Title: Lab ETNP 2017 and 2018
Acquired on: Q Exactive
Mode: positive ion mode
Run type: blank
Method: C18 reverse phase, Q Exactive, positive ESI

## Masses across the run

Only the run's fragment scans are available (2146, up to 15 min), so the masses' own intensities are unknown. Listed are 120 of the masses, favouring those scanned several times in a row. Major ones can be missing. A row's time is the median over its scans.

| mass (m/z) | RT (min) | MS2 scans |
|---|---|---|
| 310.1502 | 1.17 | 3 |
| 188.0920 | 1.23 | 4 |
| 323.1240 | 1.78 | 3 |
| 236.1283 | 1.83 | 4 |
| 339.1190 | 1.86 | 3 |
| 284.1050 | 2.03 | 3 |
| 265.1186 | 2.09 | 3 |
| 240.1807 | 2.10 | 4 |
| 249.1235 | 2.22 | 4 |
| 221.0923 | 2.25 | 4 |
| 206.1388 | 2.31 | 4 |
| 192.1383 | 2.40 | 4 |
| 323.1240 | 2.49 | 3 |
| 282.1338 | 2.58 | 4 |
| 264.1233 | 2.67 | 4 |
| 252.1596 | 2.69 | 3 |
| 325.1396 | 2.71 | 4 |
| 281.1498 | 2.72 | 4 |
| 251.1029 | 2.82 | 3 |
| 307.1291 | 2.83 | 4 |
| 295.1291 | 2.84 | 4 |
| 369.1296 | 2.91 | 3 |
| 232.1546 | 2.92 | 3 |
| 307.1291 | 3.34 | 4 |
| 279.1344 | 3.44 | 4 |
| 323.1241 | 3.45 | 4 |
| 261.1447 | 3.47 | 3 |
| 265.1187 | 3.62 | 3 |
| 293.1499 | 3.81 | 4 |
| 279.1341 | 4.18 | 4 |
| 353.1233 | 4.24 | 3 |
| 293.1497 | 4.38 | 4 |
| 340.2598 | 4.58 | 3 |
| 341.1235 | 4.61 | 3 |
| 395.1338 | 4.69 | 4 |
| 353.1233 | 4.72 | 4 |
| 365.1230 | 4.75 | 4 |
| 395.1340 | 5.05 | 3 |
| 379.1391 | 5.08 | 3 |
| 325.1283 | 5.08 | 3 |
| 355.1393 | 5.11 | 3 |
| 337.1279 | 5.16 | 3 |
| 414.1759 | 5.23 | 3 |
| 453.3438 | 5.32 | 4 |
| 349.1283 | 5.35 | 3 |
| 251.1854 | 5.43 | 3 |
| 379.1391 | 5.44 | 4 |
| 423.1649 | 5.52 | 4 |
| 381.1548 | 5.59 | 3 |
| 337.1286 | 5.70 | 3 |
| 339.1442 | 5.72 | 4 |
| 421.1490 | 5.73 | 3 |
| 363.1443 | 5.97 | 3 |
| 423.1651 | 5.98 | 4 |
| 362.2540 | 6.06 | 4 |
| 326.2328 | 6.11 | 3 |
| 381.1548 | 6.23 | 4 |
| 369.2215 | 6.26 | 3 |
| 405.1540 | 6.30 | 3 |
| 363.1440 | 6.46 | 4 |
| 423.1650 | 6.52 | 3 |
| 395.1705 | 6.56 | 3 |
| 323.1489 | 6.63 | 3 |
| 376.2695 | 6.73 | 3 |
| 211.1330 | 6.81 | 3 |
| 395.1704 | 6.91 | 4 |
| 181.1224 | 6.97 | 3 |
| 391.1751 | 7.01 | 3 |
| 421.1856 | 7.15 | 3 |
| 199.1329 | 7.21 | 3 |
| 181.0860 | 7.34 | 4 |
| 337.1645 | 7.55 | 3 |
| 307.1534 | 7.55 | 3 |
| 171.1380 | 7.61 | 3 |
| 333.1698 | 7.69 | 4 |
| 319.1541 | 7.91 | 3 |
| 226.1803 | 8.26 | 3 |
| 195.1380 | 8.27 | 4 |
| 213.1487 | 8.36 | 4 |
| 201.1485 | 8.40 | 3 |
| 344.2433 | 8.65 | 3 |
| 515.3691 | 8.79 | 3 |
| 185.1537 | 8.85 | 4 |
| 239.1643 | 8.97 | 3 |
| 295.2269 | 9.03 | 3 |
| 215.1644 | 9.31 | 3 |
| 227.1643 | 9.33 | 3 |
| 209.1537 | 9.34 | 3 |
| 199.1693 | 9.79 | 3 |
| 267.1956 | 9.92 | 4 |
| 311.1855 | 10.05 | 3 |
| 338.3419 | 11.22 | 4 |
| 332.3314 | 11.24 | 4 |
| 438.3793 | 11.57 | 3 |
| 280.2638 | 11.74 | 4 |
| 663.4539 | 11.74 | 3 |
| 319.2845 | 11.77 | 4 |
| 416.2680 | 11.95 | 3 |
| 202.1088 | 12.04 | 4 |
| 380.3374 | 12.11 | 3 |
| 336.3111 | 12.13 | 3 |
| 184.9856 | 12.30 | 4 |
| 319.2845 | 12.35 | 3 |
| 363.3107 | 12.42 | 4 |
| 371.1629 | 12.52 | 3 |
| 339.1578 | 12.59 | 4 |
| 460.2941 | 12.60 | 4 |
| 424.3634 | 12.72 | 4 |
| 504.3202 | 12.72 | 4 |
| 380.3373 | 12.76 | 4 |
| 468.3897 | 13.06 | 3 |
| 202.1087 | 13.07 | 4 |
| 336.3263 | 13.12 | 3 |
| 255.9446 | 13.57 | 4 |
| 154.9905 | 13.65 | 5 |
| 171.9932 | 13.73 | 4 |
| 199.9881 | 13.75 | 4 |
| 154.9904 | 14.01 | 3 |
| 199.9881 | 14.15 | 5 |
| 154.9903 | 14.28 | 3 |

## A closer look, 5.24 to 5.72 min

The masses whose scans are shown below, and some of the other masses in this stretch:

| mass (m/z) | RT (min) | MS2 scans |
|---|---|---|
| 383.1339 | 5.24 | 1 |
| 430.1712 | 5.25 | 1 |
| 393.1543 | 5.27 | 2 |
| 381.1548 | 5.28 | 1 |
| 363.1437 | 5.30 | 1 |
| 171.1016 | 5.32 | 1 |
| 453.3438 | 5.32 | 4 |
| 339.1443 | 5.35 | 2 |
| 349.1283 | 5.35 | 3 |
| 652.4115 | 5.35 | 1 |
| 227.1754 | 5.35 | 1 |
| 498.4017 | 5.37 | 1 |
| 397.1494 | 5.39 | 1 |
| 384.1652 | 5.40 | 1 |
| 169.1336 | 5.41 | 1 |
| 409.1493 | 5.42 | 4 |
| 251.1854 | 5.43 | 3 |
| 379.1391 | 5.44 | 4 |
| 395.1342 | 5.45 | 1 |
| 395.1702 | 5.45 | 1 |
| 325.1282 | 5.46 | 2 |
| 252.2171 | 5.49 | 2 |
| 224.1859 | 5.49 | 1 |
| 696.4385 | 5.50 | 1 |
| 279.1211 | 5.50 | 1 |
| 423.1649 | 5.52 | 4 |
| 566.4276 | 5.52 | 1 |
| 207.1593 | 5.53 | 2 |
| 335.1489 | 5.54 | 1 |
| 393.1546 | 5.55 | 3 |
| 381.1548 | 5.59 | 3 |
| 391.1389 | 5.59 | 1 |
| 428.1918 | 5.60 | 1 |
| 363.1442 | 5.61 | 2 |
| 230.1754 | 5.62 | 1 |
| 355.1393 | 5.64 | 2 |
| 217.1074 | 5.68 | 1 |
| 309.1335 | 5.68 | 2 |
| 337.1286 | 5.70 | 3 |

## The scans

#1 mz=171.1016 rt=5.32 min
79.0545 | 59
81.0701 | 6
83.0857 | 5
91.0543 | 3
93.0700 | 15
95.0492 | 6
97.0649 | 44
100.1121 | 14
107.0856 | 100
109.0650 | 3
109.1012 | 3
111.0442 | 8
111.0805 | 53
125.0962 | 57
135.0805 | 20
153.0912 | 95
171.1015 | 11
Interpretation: Ion C9H15O3+, likely [M+H]+ of C9H14O3; structure open. Estimated probability 0.88.
Assigned peaks: 79.0545 C6H7+ loss of C3H8O3 | 81.0701 C6H9+ loss of C3H6O3 | 83.0857 C6H11+ loss of C3H4O3 | 93.0700 C7H9+ loss of C2H6O3 | 95.0492 C6H7O+ loss of C3H8O2 | 97.0649 C6H9O+ loss of C3H6O2 | 107.0856 C8H11+ loss of CH2O2 + H2O | 111.0442 C6H7O2+ loss of C3H8O | 111.0805 C7H11O+ loss of C2H4O2 | 125.0962 C8H13O+ loss of CH2O2 | 135.0805 C9H11O+ loss of 2 H2O | 153.0912 C9H13O2+ loss of H2O | 171.1015 C9H15O3+ (precursor)

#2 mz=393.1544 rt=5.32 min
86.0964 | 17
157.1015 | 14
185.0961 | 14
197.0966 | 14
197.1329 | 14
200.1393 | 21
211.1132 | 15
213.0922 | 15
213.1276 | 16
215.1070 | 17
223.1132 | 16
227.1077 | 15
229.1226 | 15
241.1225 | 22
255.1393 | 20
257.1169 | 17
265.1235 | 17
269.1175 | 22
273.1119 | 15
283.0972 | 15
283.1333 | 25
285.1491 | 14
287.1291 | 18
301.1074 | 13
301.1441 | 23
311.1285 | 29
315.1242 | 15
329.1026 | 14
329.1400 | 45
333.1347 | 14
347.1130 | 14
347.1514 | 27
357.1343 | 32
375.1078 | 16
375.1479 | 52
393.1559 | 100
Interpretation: Mass differences fit 2 H2O to 357.1343, C2H6O to 347.1130, C6H12O6 to 213.0922. Small ions: 157.1015 C12H13+, 86.0964 C5H12N+.

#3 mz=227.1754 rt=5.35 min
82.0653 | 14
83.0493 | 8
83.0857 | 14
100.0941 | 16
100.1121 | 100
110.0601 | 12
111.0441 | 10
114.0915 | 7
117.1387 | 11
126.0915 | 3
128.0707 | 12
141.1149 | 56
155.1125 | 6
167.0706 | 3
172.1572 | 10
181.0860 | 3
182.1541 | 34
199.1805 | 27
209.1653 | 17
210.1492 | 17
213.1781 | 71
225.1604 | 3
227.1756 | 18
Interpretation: Tentatively 1,8-diazacyclotetradecane-2,7-dione, O=C1CCCCC(=O)NCCCCCCN1 (C12H22N2O2, [M+H]+). Estimated probability 0.56.
Assigned peaks: 82.0653 C5H8N+ | 83.0493 C5H7O+ | 83.0857 C6H11+ | 100.1121 C6H14N+ | 110.0601 C6H8NO+ | 111.0441 C6H7O2+ | 114.0915 C6H12NO+ | 117.1387 C6H17N2+ | 128.0707 C6H10NO2+ loss of C6H13N | 182.1541 C11H20NO+ loss of CH3NO | 199.1805 C11H23N2O+ loss of CO | 209.1653 C12H21N2O+ loss of H2O | 210.1492 C12H20NO2+ loss of NH3 | 227.1756 C12H23N2O2+ (precursor)
Chance of each structure for C12H22N2O2 [M+H]+: 1,8-diazacyclotetradecane-2,7-dione, O=C1CCCCC(=O)NCCCCCCN1 56% | other 44%

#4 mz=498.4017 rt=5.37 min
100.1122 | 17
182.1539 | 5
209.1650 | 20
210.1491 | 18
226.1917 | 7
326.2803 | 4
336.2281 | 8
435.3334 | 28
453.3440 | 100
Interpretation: Mass differences fit C2H7N to 453.3440. Small ions: 100.1122 C6H14N+.

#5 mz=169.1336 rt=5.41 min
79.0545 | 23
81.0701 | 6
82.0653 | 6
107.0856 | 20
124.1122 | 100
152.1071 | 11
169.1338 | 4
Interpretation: Composition C9H17N2O+; not identified further. Estimated probability 1.00.
Assigned peaks: 79.0545 C6H7+ loss of C3H10N2O | 81.0701 C6H9+ loss of C3H8N2O | 82.0653 C5H8N+ loss of C4H9NO | 107.0856 C8H11+ loss of CH6N2O | 124.1122 C8H14N+ loss of CH3NO | 152.1071 C9H14NO+ loss of NH3 | 169.1338 C9H17N2O+ (precursor)

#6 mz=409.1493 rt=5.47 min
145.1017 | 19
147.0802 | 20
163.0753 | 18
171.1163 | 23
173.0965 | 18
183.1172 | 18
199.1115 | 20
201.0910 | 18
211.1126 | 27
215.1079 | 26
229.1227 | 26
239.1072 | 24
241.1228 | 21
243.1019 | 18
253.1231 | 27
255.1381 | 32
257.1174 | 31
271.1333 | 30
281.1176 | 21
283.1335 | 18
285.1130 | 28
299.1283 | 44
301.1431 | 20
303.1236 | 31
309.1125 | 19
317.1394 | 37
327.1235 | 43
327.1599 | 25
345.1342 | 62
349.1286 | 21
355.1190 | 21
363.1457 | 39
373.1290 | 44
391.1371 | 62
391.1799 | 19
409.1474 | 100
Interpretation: Composition C20H25O9+; not identified further. Estimated probability 1.00.
Assigned peaks: 145.1017 C11H13+ | 147.0802 C10H11O+ | 163.0753 C10H11O2+ | 171.1163 C13H15+ | 173.0965 C12H13O+ | 183.1172 C14H15+ | 199.1115 C14H15O+ | 201.0910 C13H13O2+ | 211.1126 C15H15O+ | 229.1227 C15H17O2+ | 239.1072 C16H15O2+ | 241.1228 C16H17O2+ | 243.1019 C15H15O3+ | 253.1231 C17H17O2+ | 255.1381 C17H19O2+ | 257.1174 C16H17O3+ | 271.1333 C17H19O3+ | 281.1176 C18H17O3+ | 283.1335 C18H19O3+ | 285.1130 C17H17O4+ | 299.1283 C18H19O4+ | 301.1431 C18H21O4+ | 303.1236 C17H19O5+ | 309.1125 C19H17O4+ | 317.1394 C18H21O5+ loss of C2H4O4 | 327.1235 C19H19O5+ | 345.1342 C19H21O6+ loss of CH2O2 + H2O | 349.1286 C18H21O7+ loss of C2H4O2 | 355.1190 C20H19O6+ loss of 3 H2O | 373.1290 C20H21O7+ loss of 2 H2O | 409.1474 C20H25O9+ (precursor)

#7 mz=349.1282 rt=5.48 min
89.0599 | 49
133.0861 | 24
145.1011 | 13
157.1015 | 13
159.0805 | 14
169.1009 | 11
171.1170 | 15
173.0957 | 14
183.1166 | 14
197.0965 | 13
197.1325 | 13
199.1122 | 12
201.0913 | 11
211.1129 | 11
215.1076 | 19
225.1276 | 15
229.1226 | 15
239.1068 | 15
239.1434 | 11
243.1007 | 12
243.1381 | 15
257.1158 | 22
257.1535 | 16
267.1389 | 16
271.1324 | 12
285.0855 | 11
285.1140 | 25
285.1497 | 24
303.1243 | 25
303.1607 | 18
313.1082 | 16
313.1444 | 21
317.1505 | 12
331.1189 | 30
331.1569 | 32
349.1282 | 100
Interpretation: Ion C18H21O7+, likely [M+H]+ of C18H20O7; structure open. Estimated probability 0.79.
Assigned peaks: 89.0599 C4H9O2+ | 133.0861 C6H13O3+ | 145.1011 C11H13+ | 157.1015 C12H13+ | 159.0805 C11H11O+ | 169.1009 C13H13+ | 171.1170 C13H15+ | 173.0957 C12H13O+ | 183.1166 C14H15+ | 197.0965 C14H13O+ | 197.1325 C15H17+ | 199.1122 C14H15O+ | 201.0913 C13H13O2+ | 211.1129 C15H15O+ | 215.1076 C14H15O2+ | 225.1276 C16H17O+ | 229.1226 C15H17O2+ | 239.1068 C16H15O2+ | 243.1381 C16H19O2+ | 271.1324 C17H19O3+ loss of CH2O4 | 313.1082 C18H17O5+ loss of 2 H2O | 331.1189 C18H19O6+ loss of H2O | 349.1282 C18H21O7+ (precursor)

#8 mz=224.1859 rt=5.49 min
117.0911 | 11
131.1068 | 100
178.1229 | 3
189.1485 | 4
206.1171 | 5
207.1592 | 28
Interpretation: Ion C10H26NO4+, likely [M+NH4]+ of C10H22O4; structure open. Estimated probability 0.95. Likely class: Organooxygen compounds.
Assigned peaks: 117.0911 C6H13O2+ | 131.1068 C7H15O2+ | 207.1592 C10H23O4+ loss of NH3
Chance of each structure for C10H22O4 [M+NH4]+: COCC(C)OCC(C)OCC(C)O 8% | 3-[3-(3-methoxypropoxy)propoxy]propan-1-ol, COCCCOCCCOCCCO 7% | 1-[1-(2-methoxypropoxy)propan-2-yloxy]propan-2-ol, COC(C)COCC(C)OCC(C)O 7% | 1-[2-(2-methoxypropoxy)propoxy]propan-2-ol, COC(C)COC(C)COCC(C)O 3% | other 75%

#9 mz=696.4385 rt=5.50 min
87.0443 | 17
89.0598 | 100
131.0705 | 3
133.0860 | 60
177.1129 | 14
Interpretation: Likely HO-PEG15-OH, OCCOCCOCCOCCOCCOCCOCCOCCOCCOCCOCCOCCOCCOCCOCCO (C30H62O16, [M+NH4]+). Estimated probability 0.89. Likely class: Organooxygen compounds.
Assigned peaks: 87.0443 C4H7O2+ | 89.0598 C4H9O2+ | 133.0860 C6H13O3+ | 177.1129 C8H17O4+
Chance of each structure for C30H62O16 [M+NH4]+: HO-PEG15-OH, OCCOCCOCCOCCOCCOCCOCCOCCOCCOCCOCCOCCOCCOCCOCCO 89% | other 11%

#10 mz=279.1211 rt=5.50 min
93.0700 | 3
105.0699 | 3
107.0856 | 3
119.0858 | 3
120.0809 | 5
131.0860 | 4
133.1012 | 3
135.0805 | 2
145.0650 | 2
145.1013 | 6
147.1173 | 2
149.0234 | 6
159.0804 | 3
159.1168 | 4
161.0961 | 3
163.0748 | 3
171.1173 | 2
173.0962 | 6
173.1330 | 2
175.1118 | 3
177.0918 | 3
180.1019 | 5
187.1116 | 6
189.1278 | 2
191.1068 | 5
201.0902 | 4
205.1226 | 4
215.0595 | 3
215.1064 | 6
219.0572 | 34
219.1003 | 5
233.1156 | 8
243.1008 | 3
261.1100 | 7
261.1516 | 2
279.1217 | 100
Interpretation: Mass differences fit H2O to 261.1100, CH2O2 to 233.1156, C2H4O2 to 219.1003. Small ions: 159.1168 C12H15+, 147.1173 C11H15+, 145.1013 C11H13+, 135.0805 C9H11O+, 133.1012 C10H13+, 120.0809 C8H10N+, 119.0858 C9H11+, 107.0856 C8H11+, 105.0699 C8H9+, 93.0700 C7H9+.

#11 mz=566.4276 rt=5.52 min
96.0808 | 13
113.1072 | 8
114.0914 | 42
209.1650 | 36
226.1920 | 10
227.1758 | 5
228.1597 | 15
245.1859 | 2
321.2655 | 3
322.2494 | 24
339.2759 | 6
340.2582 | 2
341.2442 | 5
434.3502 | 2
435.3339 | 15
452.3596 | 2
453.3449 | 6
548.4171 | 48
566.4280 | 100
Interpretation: Tentatively O=C1CCCCCNC(=O)CCCCCNC(=O)CCCCCNC(=O)CCCCCNC(=O)CCCCCN1 (C30H55N5O5, [M+H]+). Estimated probability 0.58.
Assigned peaks: 96.0808 C6H10N+ | 113.1072 C6H13N2+ | 114.0914 C6H12NO+ | 209.1650 C12H21N2O+ | 226.1920 C12H24N3O+ | 227.1758 C12H23N2O2+ | 228.1597 C12H22NO3+ | 321.2655 C18H33N4O+ | 322.2494 C18H32N3O2+ | 339.2759 C18H35N4O2+ | 341.2442 C18H33N2O4+ | 435.3339 C24H43N4O3+ | 453.3449 C24H45N4O4+ | 548.4171 C30H54N5O4+ loss of H2O | 566.4280 C30H56N5O5+ (precursor)
Chance of each structure for C30H55N5O5 [M+H]+: O=C1CCCCCNC(=O)CCCCCNC(=O)CCCCCNC(=O)CCCCCNC(=O)CCCCCN1 58% | other 42%

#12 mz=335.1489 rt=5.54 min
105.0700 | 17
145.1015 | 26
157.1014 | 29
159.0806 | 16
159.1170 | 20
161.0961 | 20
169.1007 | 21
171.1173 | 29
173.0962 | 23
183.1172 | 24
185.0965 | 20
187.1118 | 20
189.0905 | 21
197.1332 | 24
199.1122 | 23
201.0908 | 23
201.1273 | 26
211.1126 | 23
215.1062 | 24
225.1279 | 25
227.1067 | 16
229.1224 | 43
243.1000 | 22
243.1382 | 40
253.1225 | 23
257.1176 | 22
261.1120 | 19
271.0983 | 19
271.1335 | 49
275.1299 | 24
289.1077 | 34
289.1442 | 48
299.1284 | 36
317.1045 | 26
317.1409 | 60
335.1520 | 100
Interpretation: Mass differences fit 2 H2O to 299.1284, CH2O2 to 289.1442, C2H6O to 289.1077, CH2O2 + H2O to 271.1335. Small ions: 171.1173 C13H15+, 159.1170 C12H15+, 157.1014 C12H13+, 145.1015 C11H13+, 105.0700 C8H9+.

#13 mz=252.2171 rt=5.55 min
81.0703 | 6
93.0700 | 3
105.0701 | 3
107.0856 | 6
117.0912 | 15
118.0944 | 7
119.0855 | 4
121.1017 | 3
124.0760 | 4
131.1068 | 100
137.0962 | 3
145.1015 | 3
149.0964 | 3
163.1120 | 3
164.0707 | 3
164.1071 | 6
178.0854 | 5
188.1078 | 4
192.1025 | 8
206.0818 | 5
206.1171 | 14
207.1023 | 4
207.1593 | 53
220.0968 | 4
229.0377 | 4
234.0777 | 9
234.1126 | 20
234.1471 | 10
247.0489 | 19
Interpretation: Tentative composition C12H30NO4+. Estimated probability 0.65.
Assigned peaks: 81.0703 C6H9+ | 107.0856 C8H11+ | 117.0912 C6H13O2+ | 119.0855 C9H11+ | 131.1068 C7H15O2+ | 207.1593 C10H23O4+ loss of C2H7N

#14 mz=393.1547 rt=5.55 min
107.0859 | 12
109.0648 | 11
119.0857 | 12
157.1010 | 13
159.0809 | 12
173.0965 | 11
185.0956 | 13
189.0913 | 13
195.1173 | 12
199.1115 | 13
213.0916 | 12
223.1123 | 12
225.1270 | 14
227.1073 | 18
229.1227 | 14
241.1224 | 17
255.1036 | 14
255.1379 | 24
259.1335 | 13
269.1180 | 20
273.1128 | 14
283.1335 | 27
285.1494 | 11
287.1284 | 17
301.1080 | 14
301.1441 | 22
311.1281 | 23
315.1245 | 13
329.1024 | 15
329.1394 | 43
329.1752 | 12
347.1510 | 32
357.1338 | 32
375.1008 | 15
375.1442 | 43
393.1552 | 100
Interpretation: Composition C20H25O8+; not identified further. Estimated probability 1.00.
Assigned peaks: 107.0859 C8H11+ | 109.0648 C7H9O+ | 119.0857 C9H11+ | 157.1010 C12H13+ | 159.0809 C11H11O+ | 173.0965 C12H13O+ | 185.0956 C13H13O+ | 189.0913 C12H13O2+ | 195.1173 C15H15+ | 199.1115 C14H15O+ | 213.0916 C14H13O2+ | 223.1123 C16H15O+ | 225.1270 C16H17O+ | 227.1073 C15H15O2+ | 229.1227 C15H17O2+ | 241.1224 C16H17O2+ | 255.1379 C17H19O2+ | 259.1335 C16H19O3+ | 269.1180 C17H17O3+ | 273.1128 C16H17O4+ | 283.1335 C18H19O3+ | 285.1494 C18H21O3+ | 287.1284 C17H19O4+ | 301.1080 C17H17O5+ loss of C3H8O3 | 301.1441 C18H21O4+ loss of C2H4O4 | 311.1281 C19H19O4+ | 329.1024 C18H17O6+ | 329.1394 C19H21O5+ loss of CH2O2 + H2O | 357.1338 C20H21O6+ loss of 2 H2O | 375.1442 C20H23O7+ loss of H2O | 393.1552 C20H25O8+ (precursor)

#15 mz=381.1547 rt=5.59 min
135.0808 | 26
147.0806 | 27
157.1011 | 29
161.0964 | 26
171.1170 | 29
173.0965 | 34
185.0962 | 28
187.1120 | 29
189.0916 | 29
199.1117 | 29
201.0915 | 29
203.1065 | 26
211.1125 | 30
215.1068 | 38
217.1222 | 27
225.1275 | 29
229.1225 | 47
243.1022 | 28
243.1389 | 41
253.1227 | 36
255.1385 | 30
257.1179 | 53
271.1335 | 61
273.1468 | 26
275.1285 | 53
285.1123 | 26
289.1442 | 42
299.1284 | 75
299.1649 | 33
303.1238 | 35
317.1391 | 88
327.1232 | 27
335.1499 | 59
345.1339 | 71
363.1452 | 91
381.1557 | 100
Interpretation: Composition C19H25O8+; not identified further. Estimated probability 1.00.
Assigned peaks: 135.0808 C9H11O+ | 147.0806 C10H11O+ | 157.1011 C12H13+ | 161.0964 C11H13O+ | 171.1170 C13H15+ | 173.0965 C12H13O+ | 185.0962 C13H13O+ | 187.1120 C13H15O+ | 189.0916 C12H13O2+ | 199.1117 C14H15O+ | 201.0915 C13H13O2+ | 203.1065 C13H15O2+ | 211.1125 C15H15O+ | 215.1068 C14H15O2+ | 217.1222 C14H17O2+ | 225.1275 C16H17O+ | 229.1225 C15H17O2+ | 243.1022 C15H15O3+ | 243.1389 C16H19O2+ | 253.1227 C17H17O2+ | 255.1385 C17H19O2+ | 257.1179 C16H17O3+ | 271.1335 C17H19O3+ | 275.1285 C16H19O4+ | 285.1123 C17H17O4+ | 289.1442 C17H21O4+ loss of C2H4O4 | 299.1284 C18H19O4+ | 303.1238 C17H19O5+ loss of C2H6O3 | 317.1391 C18H21O5+ loss of CH2O2 + H2O | 327.1232 C19H19O5+ loss of 3 H2O | 335.1499 C18H23O6+ loss of CH2O2 | 345.1339 C19H21O6+ loss of 2 H2O | 363.1452 C19H23O7+ loss of H2O | 381.1557 C19H25O8+ (precursor)

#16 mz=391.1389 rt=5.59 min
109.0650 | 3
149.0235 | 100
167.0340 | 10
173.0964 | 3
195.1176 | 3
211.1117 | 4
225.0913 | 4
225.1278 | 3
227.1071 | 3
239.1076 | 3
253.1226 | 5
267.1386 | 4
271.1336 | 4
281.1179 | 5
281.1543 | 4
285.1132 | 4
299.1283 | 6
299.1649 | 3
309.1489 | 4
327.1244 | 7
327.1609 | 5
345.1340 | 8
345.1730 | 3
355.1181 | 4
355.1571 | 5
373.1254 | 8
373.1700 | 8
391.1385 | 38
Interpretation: Tentative composition C20H23O8+. This ion alone may not settle the call. Estimated probability 0.89.
Assigned peaks: 149.0235 C8H5O3+ | 167.0340 C8H7O4+ | 253.1226 C17H17O2+ | 281.1179 C18H17O3+ | 299.1283 C18H19O4+ loss of C2H4O4 | 345.1340 C19H21O6+ loss of CH2O2 | 391.1385 C20H23O8+ (precursor)

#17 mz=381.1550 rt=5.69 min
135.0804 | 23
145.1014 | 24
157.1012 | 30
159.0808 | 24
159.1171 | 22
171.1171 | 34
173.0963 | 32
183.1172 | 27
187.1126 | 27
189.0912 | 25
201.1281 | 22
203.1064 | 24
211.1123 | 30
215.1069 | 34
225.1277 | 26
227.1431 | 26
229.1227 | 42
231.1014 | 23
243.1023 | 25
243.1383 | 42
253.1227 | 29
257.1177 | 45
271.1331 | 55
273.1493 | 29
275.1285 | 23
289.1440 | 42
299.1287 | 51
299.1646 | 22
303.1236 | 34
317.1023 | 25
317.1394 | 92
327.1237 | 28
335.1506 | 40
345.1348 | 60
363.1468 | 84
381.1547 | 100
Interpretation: Ion C19H25O8+, likely [M+H]+ of C19H24O8; structure open. Estimated probability 0.95.
Assigned peaks: 135.0804 C9H11O+ | 145.1014 C11H13+ | 157.1012 C12H13+ | 159.0808 C11H11O+ | 159.1171 C12H15+ | 171.1171 C13H15+ | 173.0963 C12H13O+ | 183.1172 C14H15+ | 187.1126 C13H15O+ | 189.0912 C12H13O2+ | 201.1281 C14H17O+ | 203.1064 C13H15O2+ | 211.1123 C15H15O+ | 215.1069 C14H15O2+ | 225.1277 C16H17O+ | 227.1431 C16H19O+ | 229.1227 C15H17O2+ | 231.1014 C14H15O3+ | 243.1023 C15H15O3+ | 243.1383 C16H19O2+ | 253.1227 C17H17O2+ | 257.1177 C16H17O3+ | 271.1331 C17H19O3+ | 273.1493 C17H21O3+ | 275.1285 C16H19O4+ | 289.1440 C17H21O4+ loss of C2H4O4 | 299.1287 C18H19O4+ | 303.1236 C17H19O5+ loss of C2H6O3 | 317.1023 C17H17O6+ | 317.1394 C18H21O5+ loss of CH2O2 + H2O | 327.1237 C19H19O5+ loss of 3 H2O | 381.1547 C19H25O8+ (precursor)

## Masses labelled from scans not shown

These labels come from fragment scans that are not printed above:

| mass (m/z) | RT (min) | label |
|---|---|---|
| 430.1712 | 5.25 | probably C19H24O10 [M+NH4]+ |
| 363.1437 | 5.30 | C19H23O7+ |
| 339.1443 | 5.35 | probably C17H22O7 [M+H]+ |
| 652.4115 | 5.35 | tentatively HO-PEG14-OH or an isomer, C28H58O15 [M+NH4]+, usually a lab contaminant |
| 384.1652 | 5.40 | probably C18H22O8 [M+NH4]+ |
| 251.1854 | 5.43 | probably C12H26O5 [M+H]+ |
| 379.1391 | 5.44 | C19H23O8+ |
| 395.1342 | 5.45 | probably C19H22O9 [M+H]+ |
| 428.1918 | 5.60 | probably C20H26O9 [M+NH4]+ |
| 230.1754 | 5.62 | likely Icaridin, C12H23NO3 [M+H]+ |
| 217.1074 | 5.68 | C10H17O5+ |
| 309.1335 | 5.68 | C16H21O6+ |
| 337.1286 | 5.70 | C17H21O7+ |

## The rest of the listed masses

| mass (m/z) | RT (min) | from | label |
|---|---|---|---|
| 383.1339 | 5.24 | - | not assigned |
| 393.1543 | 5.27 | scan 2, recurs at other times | not assigned (perhaps background, or a peak's tail) |
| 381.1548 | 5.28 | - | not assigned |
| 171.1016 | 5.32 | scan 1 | probably C9H14O3 [M+H]+ |
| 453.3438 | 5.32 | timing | probably [2M+H]+ of the molecule that gives 227.1754 (tentatively 1,8-diazacyclotetradecane-2,7-dione), usually a lab contaminant |
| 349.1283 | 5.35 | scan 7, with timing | probably [M+H-H2O]+ of the molecule that gives 384.1652 (C18H22O8) |
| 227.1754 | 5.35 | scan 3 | tentatively 1,8-diazacyclotetradecane-2,7-dione, C12H22N2O2 [M+H]+, usually a lab contaminant |
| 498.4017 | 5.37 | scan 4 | not assigned |
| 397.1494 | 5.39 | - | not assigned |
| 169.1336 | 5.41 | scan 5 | C9H17N2O+ |
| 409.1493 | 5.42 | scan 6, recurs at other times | C20H25O9+ (perhaps background, or a peak's tail) |
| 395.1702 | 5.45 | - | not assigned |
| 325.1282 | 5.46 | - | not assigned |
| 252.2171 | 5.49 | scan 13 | tentatively C12H30NO4+ |
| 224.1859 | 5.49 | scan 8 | probably C10H22O4 [M+NH4]+ |
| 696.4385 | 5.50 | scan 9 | likely HO-PEG15-OH, C30H62O16 [M+NH4]+, usually a lab contaminant |
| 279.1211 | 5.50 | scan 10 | not assigned |
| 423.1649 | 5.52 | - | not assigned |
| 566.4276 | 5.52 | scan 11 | tentatively O=C1CCCCCNC(=O)CCCCCNC(=O)CCCCCNC(=O)CCCCCNC(=O)CCCCCN1, C30H55N5O5 [M+H]+, usually a lab contaminant |
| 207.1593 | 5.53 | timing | probably [M+H]+ of the molecule that gives 224.1859 (C10H22O4) |
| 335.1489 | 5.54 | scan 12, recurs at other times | not assigned (perhaps background, or a peak's tail) |
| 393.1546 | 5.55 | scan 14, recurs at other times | C20H25O8+ (perhaps background, or a peak's tail) |
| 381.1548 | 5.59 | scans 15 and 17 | probably C19H24O8 [M+H]+ |
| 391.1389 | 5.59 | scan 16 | tentatively C20H23O8+ |
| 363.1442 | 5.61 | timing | probably [M+H-H2O]+ of the molecule that gives 381.1548 (C19H24O8) |
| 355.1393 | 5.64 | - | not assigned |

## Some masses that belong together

- At 5.35 min, 2 masses probably come from one molecule, tentatively 1,8-diazacyclotetradecane-2,7-dione (C12H22N2O2), usually a lab contaminant: 227.1754 [M+H]+ and 453.3438 [2M+H]+.
- At 5.40 min, 2 masses probably come from one molecule, C18H22O8: 384.1652 [M+NH4]+ and 349.1283 [M+H-H2O]+.
- At 5.49 min, 2 masses probably come from one molecule, C10H22O4: 224.1859 [M+NH4]+ and 207.1593 [M+H]+.
- At 5.59 min, 2 masses probably come from one molecule, C19H24O8: 381.1548 [M+H]+ and 363.1442 [M+H-H2O]+.